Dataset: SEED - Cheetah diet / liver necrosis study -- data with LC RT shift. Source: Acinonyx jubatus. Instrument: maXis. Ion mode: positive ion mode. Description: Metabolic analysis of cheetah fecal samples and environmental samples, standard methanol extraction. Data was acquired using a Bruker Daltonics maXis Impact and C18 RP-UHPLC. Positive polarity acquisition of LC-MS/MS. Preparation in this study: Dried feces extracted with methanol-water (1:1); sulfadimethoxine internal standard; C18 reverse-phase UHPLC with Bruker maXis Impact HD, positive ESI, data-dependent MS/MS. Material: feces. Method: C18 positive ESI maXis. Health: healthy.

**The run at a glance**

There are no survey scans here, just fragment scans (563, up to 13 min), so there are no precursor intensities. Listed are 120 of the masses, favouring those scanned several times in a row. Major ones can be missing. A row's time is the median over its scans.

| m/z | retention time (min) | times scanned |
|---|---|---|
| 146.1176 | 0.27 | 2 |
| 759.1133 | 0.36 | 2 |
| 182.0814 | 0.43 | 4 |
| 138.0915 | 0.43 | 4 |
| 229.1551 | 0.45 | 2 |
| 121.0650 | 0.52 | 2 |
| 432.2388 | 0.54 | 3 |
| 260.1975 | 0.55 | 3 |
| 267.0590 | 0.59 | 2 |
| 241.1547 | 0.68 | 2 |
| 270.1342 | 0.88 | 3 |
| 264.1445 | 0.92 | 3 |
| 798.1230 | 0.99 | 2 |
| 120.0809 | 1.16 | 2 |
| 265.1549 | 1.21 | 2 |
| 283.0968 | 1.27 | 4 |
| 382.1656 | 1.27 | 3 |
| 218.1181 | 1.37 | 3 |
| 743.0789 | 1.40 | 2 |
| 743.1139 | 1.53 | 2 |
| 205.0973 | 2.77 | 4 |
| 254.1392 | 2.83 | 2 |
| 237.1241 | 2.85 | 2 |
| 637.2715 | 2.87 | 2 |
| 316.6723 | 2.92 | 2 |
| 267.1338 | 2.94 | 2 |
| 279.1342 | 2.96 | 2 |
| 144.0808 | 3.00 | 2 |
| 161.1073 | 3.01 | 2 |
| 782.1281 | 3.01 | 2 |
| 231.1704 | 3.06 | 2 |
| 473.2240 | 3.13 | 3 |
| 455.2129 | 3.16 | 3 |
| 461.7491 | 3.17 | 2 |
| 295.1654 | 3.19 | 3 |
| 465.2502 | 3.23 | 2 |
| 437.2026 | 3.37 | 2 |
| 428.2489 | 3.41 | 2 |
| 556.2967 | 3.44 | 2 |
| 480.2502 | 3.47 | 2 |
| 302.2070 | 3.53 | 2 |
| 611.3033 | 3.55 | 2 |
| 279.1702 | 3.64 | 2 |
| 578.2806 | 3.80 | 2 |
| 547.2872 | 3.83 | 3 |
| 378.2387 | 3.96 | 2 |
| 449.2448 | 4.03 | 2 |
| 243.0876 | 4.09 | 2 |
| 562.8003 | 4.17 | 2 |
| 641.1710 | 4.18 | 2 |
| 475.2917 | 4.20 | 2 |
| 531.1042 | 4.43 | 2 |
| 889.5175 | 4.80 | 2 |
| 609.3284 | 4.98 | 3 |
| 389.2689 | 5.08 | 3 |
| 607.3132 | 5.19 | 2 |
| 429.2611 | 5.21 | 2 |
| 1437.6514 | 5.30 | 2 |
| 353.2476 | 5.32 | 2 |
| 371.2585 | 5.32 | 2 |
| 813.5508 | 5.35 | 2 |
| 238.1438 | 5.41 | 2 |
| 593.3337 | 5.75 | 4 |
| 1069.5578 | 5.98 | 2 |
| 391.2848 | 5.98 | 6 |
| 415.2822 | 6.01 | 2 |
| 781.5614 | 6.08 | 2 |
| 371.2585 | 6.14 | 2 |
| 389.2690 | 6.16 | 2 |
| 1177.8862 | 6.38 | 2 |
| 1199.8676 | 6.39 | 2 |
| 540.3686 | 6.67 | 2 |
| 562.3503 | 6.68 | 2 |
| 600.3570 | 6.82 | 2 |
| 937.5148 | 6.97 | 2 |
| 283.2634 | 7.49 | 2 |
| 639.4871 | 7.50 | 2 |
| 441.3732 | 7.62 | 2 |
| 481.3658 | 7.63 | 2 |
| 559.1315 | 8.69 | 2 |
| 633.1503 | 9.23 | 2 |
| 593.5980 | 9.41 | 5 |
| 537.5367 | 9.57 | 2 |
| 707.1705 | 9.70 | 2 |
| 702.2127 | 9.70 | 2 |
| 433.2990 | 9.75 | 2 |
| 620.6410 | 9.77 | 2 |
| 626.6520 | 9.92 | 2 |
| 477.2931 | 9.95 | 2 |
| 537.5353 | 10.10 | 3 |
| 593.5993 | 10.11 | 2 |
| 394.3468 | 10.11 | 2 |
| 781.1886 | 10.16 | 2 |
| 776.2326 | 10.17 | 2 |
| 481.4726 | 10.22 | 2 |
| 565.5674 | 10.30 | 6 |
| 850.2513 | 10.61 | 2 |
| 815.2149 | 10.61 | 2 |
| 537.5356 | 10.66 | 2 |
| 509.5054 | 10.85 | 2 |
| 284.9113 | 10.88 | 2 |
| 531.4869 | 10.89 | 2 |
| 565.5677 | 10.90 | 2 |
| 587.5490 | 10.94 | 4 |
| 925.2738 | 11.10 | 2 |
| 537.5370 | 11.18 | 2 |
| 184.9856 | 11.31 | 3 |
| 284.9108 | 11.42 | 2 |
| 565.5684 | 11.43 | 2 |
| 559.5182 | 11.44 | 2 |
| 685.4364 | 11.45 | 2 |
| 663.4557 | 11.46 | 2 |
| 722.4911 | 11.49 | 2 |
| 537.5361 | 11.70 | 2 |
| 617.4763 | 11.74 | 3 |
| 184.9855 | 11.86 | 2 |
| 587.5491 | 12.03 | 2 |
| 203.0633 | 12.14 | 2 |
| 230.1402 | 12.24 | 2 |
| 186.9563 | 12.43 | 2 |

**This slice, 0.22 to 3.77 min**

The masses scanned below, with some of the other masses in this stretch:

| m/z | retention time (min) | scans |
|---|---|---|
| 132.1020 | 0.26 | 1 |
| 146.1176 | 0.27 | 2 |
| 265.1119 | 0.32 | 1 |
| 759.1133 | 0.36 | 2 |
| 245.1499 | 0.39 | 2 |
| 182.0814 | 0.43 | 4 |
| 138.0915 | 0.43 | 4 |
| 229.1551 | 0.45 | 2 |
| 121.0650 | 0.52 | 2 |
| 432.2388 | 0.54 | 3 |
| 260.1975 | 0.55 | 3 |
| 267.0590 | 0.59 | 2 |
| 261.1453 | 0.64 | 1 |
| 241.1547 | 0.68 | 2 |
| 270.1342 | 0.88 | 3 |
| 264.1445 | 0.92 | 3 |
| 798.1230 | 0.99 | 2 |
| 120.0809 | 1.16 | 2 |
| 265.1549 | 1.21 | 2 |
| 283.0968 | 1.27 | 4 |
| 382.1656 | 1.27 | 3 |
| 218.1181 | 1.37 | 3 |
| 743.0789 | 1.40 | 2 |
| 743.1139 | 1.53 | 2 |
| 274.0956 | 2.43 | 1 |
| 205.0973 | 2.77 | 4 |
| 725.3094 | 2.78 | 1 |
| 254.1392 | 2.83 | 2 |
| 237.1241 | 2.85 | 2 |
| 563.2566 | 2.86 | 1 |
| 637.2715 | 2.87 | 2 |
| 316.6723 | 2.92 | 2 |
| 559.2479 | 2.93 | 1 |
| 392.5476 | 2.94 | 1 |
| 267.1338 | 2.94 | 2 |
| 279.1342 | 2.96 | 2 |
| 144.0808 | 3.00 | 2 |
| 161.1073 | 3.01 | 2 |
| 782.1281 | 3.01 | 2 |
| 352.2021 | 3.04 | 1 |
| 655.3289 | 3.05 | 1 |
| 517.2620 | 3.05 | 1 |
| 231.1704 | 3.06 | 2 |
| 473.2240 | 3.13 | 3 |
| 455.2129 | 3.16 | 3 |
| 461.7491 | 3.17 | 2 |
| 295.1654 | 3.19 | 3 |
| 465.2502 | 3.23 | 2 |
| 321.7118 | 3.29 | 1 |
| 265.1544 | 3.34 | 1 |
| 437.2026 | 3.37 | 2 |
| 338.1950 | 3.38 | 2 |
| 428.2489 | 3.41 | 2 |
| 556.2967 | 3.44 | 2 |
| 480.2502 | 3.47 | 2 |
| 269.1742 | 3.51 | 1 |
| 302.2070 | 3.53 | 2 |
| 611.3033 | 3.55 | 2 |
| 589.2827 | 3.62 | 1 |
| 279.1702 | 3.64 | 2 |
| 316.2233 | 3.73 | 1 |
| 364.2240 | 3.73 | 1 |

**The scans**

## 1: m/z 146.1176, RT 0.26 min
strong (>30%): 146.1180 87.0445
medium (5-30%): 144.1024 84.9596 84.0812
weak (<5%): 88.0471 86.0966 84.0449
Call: Tentatively Acetylcholine, CC(=O)OCC[N+](C)(C)C (C7H16NO2, [M]+).
Candidates for C7H16NO2 [M]+, with the chance of each: 0.57 Acetylcholine, CC(=O)OCC[N+](C)(C)C | 0.09 Deoxycarnitine, C[N+](C)(C)CCCC(=O)O | 0.34 not listed
Fragment ions: 146.1180 C7H16NO2+ (precursor) | 87.0445 C4H7O2+ (C3H9N lost) | 84.0812 C5H10N+ (C2H6O2 lost)

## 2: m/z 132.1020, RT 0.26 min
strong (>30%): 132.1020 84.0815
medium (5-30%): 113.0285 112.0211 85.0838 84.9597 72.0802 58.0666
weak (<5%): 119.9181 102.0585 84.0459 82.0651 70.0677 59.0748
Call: Likely formula C6H13NO2 ([M+H]+, ion C6H14NO2+). A better scan would help confirm this.
Fragment ions: 132.1020 C6H14NO2+ (precursor) | 84.0815 C5H10N+ (CH4O2 lost) | 82.0651 C5H8N+ | 72.0802 C4H10N+ (C2H4O2 lost)

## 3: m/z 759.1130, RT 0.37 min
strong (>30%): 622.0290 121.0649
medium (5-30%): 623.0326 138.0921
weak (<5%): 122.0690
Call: Low-mass fragments fit 138.0921 C8H12NO+, 121.0649 C8H9O+.

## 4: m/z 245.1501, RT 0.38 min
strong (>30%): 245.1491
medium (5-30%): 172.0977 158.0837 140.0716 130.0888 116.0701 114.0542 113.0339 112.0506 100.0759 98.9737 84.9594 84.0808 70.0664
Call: Composition C11H21N2O4+; not identified further. A better scan would help confirm this.

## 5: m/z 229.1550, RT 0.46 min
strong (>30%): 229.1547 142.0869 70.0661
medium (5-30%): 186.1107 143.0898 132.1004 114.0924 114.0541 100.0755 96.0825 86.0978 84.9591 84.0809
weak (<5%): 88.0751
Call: Best ion formula, uncertain: C11H21N2O3+. A better scan would help confirm this.
Fragment ions: 229.1547 C11H21N2O3+ (precursor) | 142.0869 C7H12NO2+ (C4H9NO lost) | 114.0924 C6H12NO+ | 114.0541 C5H8NO2+ | 100.0755 C5H10NO+ | 88.0751 C4H10NO+ | 84.0809 C5H10N+ | 70.0661 C4H8N+

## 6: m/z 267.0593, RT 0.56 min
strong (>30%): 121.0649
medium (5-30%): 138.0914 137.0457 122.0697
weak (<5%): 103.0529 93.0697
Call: Low-mass fragments fit 137.0457 C5H5N4O+.

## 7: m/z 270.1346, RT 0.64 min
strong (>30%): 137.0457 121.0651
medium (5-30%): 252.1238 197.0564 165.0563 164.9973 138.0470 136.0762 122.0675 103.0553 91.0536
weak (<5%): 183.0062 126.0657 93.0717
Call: Precursor loses H2O to 252.1238. Low-mass fragments fit 137.0457 C5H5N4O+, 136.0762 C8H10NO+, 121.0651 C8H9O+. Formula candidates: C14H16N5O+ 0.23.

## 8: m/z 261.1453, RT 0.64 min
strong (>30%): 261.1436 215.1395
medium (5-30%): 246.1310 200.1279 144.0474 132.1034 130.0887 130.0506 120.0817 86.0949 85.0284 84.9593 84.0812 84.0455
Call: Likely formula C11H20N2O5 ([M+H]+, ion C11H21N2O5+). Class: Carboxylic acids and derivatives.
Fragment ions: 261.1436 C11H21N2O5+ (precursor) | 215.1395 C10H19N2O3+ (CH2O2 lost) | 200.1279 C10H18NO3+ (CH3NO2 lost) | 130.0506 C5H8NO3+ | 120.0817 C8H10N+ | 85.0284 C4H5O2+ | 84.0812 C5H10N+

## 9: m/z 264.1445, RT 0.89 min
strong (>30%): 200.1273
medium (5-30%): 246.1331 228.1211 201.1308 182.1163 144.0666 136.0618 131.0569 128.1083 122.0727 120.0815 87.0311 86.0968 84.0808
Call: Composition C11H22NO6+; not identified further. A better scan would help confirm this.

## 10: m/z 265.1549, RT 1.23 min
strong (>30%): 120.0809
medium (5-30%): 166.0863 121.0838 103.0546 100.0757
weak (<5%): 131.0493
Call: [M+H]+ of C14H20N2O3; a weak lead is 2-(5-aminopentanoylamino)-3-phenylpropanoic acid, NCCCCC(=O)NC(Cc1ccccc1)C(=O)O or something close to it. Class: Carboxylic acids and derivatives.
Candidates for C14H20N2O3 [M+H]+, with the chance of each: 0.24 2-(5-aminopentanoylamino)-3-phenylpropanoic acid, NCCCCC(=O)NC(Cc1ccccc1)C(=O)O | 0.11 2-(4-aminopentanoylamino)-3-phenylpropanoic acid, CC(N)CCC(=O)NC(Cc1ccccc1)C(=O)O | 0.04 2-[(4-amino-2-methylbutanoyl)amino]-3-phenylpropanoic acid, CC(CCN)C(=O)NC(Cc1ccccc1)C(=O)O | 0.61 not listed
Fragment ions: 166.0863 C9H12NO2+ (C5H9NO lost) | 120.0809 C8H10N+ | 103.0546 C8H7+ | 100.0757 C5H10NO+

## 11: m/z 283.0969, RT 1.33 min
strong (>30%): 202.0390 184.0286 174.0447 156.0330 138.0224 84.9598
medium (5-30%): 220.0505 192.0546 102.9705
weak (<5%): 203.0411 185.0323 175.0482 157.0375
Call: Likely calcium adduct ion: CaC11H19N2O4+.

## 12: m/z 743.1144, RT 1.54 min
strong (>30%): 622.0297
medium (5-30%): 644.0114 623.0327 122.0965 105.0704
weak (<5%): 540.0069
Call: Low-mass fragments fit 122.0965 C8H12N+, 105.0704 C8H9+.

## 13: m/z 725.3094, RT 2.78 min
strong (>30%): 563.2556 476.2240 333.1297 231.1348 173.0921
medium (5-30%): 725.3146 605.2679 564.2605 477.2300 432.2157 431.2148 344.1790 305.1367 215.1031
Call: Best ion formula, uncertain: C29H49N4O17+.
Fragment ions: 725.3146 C29H49N4O17+ (precursor) | 476.2240 C20H34N3O10+ | 431.2148 C18H31N4O8+ | 333.1297 C13H21N2O8+ | 231.1348 C10H19N2O4+ | 215.1031 C9H15N2O4+ | 173.0921 C7H13N2O3+

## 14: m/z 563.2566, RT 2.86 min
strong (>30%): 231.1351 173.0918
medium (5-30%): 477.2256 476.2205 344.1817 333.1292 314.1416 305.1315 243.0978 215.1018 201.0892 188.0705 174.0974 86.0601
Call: Best ion formula, uncertain: C23H39N4O12+.
Fragment ions: 344.1817 C15H26N3O6+ | 333.1292 C13H21N2O8+ | 305.1315 C7H21N4O9+ | 243.0978 C10H15N2O5+ | 231.1351 C10H19N2O4+ | 201.0892 C11H11N3O+• | 188.0705 C11H10NO2+ | 173.0918 C7H13N2O3+ | 86.0601 C4H8NO+

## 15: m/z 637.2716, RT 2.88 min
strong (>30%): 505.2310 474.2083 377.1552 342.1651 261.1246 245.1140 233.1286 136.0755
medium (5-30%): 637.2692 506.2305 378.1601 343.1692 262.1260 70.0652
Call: Likely formula C29H40N4O12 ([M+H]+, ion C29H41N4O12+). Class: Carboxylic acids and derivatives.
Fragment ions: 637.2692 C29H41N4O12+ (precursor) | 506.2305 C28H32N3O6+ | 505.2310 C24H33N4O8+ | 474.2083 C20H32N3O10+ | 377.1552 C15H25N2O9+ | 342.1651 C15H24N3O6+ | 261.1246 C14H17N2O3+ | 245.1140 C10H17N2O5+ | 233.1286 C13H17N2O2+ | 136.0755 C8H10NO+ | 70.0652 C4H8N+

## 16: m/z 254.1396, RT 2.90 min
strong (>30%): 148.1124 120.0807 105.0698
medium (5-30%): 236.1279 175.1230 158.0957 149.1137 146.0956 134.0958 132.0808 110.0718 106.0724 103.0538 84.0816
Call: Likely formula C13H19NO4 ([M+H]+, ion C13H20NO4+).
Fragment ions: 236.1279 C13H18NO3+ (H2O lost) | 158.0957 C11H12N+ | 148.1124 C10H14N+ | 146.0956 C10H12N+ | 134.0958 C9H12N+ | 132.0808 C9H10N+ | 120.0807 C8H10N+ | 105.0698 C8H9+ | 103.0538 C8H7+ | 84.0816 C5H10N+

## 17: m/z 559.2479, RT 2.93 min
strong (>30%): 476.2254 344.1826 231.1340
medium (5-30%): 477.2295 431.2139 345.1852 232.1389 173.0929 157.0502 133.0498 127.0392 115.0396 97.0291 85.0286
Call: Low-mass fragments fit 133.0498 C5H9O4+, 127.0392 C6H7O3+, 115.0396 C5H7O3+, 97.0291 C5H5O2+, 85.0286 C4H5O2+.

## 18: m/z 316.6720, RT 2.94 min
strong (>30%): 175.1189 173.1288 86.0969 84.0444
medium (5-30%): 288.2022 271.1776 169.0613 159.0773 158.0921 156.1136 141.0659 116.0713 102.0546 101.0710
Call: Low-mass fragments fit 116.0713 C5H10NO2+, 102.0546 C4H8NO2+, 101.0710 C4H9N2O+, 86.0969 C5H12N+, 84.0444 C4H6NO+. Commonly read as 86.0969 (leucine or isoleucine immonium), 84.0444 (glutamate or glutamine fragment), though other structures fit.

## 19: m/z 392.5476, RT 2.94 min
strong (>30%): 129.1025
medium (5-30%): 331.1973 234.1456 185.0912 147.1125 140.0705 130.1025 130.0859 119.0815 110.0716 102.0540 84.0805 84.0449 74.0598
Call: Low-mass fragments fit 147.1125 C6H15N2O2+, 140.0705 C7H10NO2+, 129.1025 C6H13N2O+, 119.0815 C4H11N2O2+, 110.0716 C5H8N3+, 84.0805 C5H10N+, 84.0449 C4H6NO+, 74.0598 C3H8NO+. Commonly read as 110.0716 (histidine immonium), 84.0805 (lysine or pipecolate immonium), 84.0449 (glutamate or glutamine fragment), though other structures fit.

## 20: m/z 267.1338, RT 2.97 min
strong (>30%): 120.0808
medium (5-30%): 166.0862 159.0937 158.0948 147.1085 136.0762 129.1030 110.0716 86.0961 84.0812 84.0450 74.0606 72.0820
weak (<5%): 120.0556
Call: [M+H]+ of C13H18N2O4; a weak lead is H-Thr-Phe-OH, CC(O)C(N)C(=O)NC(Cc1ccccc1)C(=O)O or something close to it. Class: Carboxylic acids and derivatives.
Candidates for C13H18N2O4 [M+H]+, with the chance of each: 0.20 H-Thr-Phe-OH, CC(O)C(N)C(=O)NC(Cc1ccccc1)C(=O)O | 0.80 not listed
Fragment ions: 166.0862 C9H12NO2+ | 136.0762 C8H10NO+ | 129.1030 C6H13N2O+ | 120.0808 C8H10N+ | 86.0961 C5H12N+ | 84.0812 C5H10N+ | 84.0450 C4H6NO+ | 74.0606 C3H8NO+

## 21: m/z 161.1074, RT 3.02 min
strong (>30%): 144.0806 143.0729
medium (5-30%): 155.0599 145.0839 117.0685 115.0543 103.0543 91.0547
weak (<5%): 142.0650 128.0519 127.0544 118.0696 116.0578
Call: [M+H]+ of C10H12N2, probably Tryptamine, NCCc1c[nH]c2ccccc12. Class: Indoles and derivatives.
Candidates for C10H12N2 [M+H]+, with the chance of each: 0.83 Tryptamine, NCCc1c[nH]c2ccccc12 | 0.17 not listed
Fragment ions: 144.0806 C10H10N+ (NH3 lost) | 143.0729 C10H9N+• | 115.0543 C9H7+ (CH6N2 lost) | 103.0543 C8H7+ (C2H6N2 lost) | 91.0547 C7H7+ (C3H6N2 lost)

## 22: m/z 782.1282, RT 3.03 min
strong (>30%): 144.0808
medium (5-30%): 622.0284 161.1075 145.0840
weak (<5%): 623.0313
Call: Low-mass fragments fit 161.1075 C10H13N2+, 144.0808 C10H10N+.

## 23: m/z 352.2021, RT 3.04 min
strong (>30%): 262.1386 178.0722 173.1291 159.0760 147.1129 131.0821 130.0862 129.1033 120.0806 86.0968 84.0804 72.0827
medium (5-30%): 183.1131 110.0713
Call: Low-mass fragments fit 173.1291 C8H17N2O2+, 159.0760 C6H11N2O3+, 147.1129 C6H15N2O2+, 131.0821 C5H11N2O2+, 130.0862 C6H12NO2+, 120.0806 C8H10N+, 110.0713 C5H8N3+, 86.0968 C5H12N+, 84.0804 C5H10N+. Commonly read as 120.0806 (phenylalanine immonium), 110.0713 (histidine immonium), 86.0968 (leucine or isoleucine immonium), though other structures fit.

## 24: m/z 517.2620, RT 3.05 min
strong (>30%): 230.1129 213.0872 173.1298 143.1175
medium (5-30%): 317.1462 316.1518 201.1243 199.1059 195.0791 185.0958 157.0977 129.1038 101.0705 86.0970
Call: Likely formula C21H36N6O9 ([M+H]+, ion C21H37N6O9+). Class: Polypeptides. A better scan would help confirm this.
Fragment ions: 317.1462 C12H21N4O6+ | 230.1129 C9H16N3O4+ | 213.0872 C9H13N2O4+ | 201.1243 C9H17N2O3+ | 199.1059 C7H13N5O2+• | 195.0791 C12H9N3+• | 185.0958 C13H13O+ | 157.0977 C7H13N2O2+ | 143.1175 C7H15N2O+ | 101.0705 C4H9N2O+ | 86.0970 C5H12N+

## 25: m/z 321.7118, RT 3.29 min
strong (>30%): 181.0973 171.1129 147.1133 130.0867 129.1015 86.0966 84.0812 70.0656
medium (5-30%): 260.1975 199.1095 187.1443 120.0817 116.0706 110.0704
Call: Low-mass fragments fit 116.0706 C5H10NO2+, 86.0966 C5H12N+, 84.0812 C5H10N+, 70.0656 C4H8N+. Commonly read as 86.0966 (leucine or isoleucine immonium), 84.0812 (lysine or pipecolate immonium), 70.0656 (proline immonium), though other structures fit.

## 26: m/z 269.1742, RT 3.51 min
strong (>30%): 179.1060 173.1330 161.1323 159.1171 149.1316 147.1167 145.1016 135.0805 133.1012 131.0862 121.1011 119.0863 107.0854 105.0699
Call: Likely formula C15H24O4 ([M+H]+, ion C15H25O4+).
Fragment ions: 179.1060 C11H15O2+ (C4H10O2 lost) | 173.1330 C13H17+ | 161.1323 C12H17+ | 159.1171 C12H15+ | 147.1167 C11H15+ | 145.1016 C11H13+ | 135.0805 C9H11O+ | 133.1012 C10H13+ | 131.0862 C10H11+ | 121.1011 C9H13+ | 119.0863 C9H11+ | 107.0854 C8H11+ | 105.0699 C8H9+

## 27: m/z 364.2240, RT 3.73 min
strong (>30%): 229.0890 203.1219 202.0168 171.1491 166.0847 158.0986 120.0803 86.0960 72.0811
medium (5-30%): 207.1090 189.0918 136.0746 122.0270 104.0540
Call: Likely formula C19H29N3O4 ([M+H]+, ion C19H30N3O4+).

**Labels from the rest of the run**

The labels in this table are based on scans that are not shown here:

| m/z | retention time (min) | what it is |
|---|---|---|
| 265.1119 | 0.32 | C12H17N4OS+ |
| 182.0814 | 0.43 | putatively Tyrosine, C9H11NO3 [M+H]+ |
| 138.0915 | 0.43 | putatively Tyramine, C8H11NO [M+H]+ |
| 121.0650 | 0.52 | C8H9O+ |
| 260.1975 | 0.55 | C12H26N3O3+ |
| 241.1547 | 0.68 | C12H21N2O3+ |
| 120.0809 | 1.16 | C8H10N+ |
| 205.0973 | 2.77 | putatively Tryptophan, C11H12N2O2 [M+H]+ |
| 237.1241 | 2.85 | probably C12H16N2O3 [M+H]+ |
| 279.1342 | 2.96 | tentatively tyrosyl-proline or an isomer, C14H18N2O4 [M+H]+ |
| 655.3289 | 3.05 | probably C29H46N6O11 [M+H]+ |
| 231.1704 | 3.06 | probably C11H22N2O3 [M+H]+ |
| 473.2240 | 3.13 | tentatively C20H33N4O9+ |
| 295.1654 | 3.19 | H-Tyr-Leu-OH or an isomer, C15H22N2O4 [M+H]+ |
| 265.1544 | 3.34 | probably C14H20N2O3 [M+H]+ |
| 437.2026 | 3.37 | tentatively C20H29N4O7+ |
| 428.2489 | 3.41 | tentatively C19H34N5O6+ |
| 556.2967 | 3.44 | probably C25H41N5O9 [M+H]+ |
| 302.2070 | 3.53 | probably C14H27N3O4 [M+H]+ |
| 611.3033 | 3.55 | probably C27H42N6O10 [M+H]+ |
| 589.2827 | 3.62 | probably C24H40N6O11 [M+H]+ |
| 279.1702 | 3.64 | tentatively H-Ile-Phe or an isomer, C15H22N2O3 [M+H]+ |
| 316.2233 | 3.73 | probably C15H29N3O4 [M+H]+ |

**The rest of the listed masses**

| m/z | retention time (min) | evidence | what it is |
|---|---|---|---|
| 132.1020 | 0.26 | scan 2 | probably C6H13NO2 [M+H]+ |
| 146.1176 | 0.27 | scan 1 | tentatively Acetylcholine, C7H16NO2 [M]+ |
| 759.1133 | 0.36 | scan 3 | unassigned |
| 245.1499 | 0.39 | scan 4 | probably C11H21N2O4+ |
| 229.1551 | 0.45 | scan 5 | tentatively C11H21N2O3+ |
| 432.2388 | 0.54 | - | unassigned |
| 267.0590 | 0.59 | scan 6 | unassigned |
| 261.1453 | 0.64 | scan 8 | probably C11H20N2O5 [M+H]+ |
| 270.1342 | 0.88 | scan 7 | unassigned |
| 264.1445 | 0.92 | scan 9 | probably C11H22NO6+ |
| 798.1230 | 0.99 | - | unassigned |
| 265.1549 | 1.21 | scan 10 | tentatively 2-(5-aminopentanoylamino)-3-phenylpropanoic acid or an isomer, C14H20N2O3 [M+H]+ |
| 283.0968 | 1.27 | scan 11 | probably a calcium adduct ion |
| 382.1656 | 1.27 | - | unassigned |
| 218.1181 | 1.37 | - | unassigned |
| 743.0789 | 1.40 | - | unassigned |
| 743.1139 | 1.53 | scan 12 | unassigned |
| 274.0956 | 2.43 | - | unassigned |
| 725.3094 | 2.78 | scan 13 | tentatively C29H49N4O17+ |
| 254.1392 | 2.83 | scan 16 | probably C13H19NO4 [M+H]+ |
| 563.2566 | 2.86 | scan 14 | tentatively C23H39N4O12+ |
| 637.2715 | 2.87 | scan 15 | probably C29H40N4O12 [M+H]+ |
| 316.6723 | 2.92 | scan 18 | unassigned |
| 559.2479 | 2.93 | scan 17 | unassigned |
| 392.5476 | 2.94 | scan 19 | unassigned |
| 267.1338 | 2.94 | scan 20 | tentatively H-Thr-Phe-OH or an isomer, C13H18N2O4 [M+H]+ |
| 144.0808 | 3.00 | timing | probably [M+H-NH3]+ of the molecule that gives 161.1073 (likely Tryptamine) |
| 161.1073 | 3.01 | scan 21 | likely Tryptamine, C10H12N2 [M+H]+ |
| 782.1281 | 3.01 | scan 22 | unassigned |
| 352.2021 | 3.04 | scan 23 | unassigned |
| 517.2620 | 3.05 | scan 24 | probably C21H36N6O9 [M+H]+ |
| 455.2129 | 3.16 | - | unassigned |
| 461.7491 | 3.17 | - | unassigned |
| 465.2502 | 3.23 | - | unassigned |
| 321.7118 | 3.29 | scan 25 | unassigned |
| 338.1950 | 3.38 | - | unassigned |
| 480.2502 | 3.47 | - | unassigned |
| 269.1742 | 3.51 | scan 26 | probably C15H24O4 [M+H]+ |
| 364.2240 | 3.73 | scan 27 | probably C19H29N3O4 [M+H]+ |

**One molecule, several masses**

- At 3.01 min, 2 masses probably come from one molecule, likely Tryptamine (C10H12N2): 161.1073 [M+H]+ and 144.0808 [M+H-NH3]+.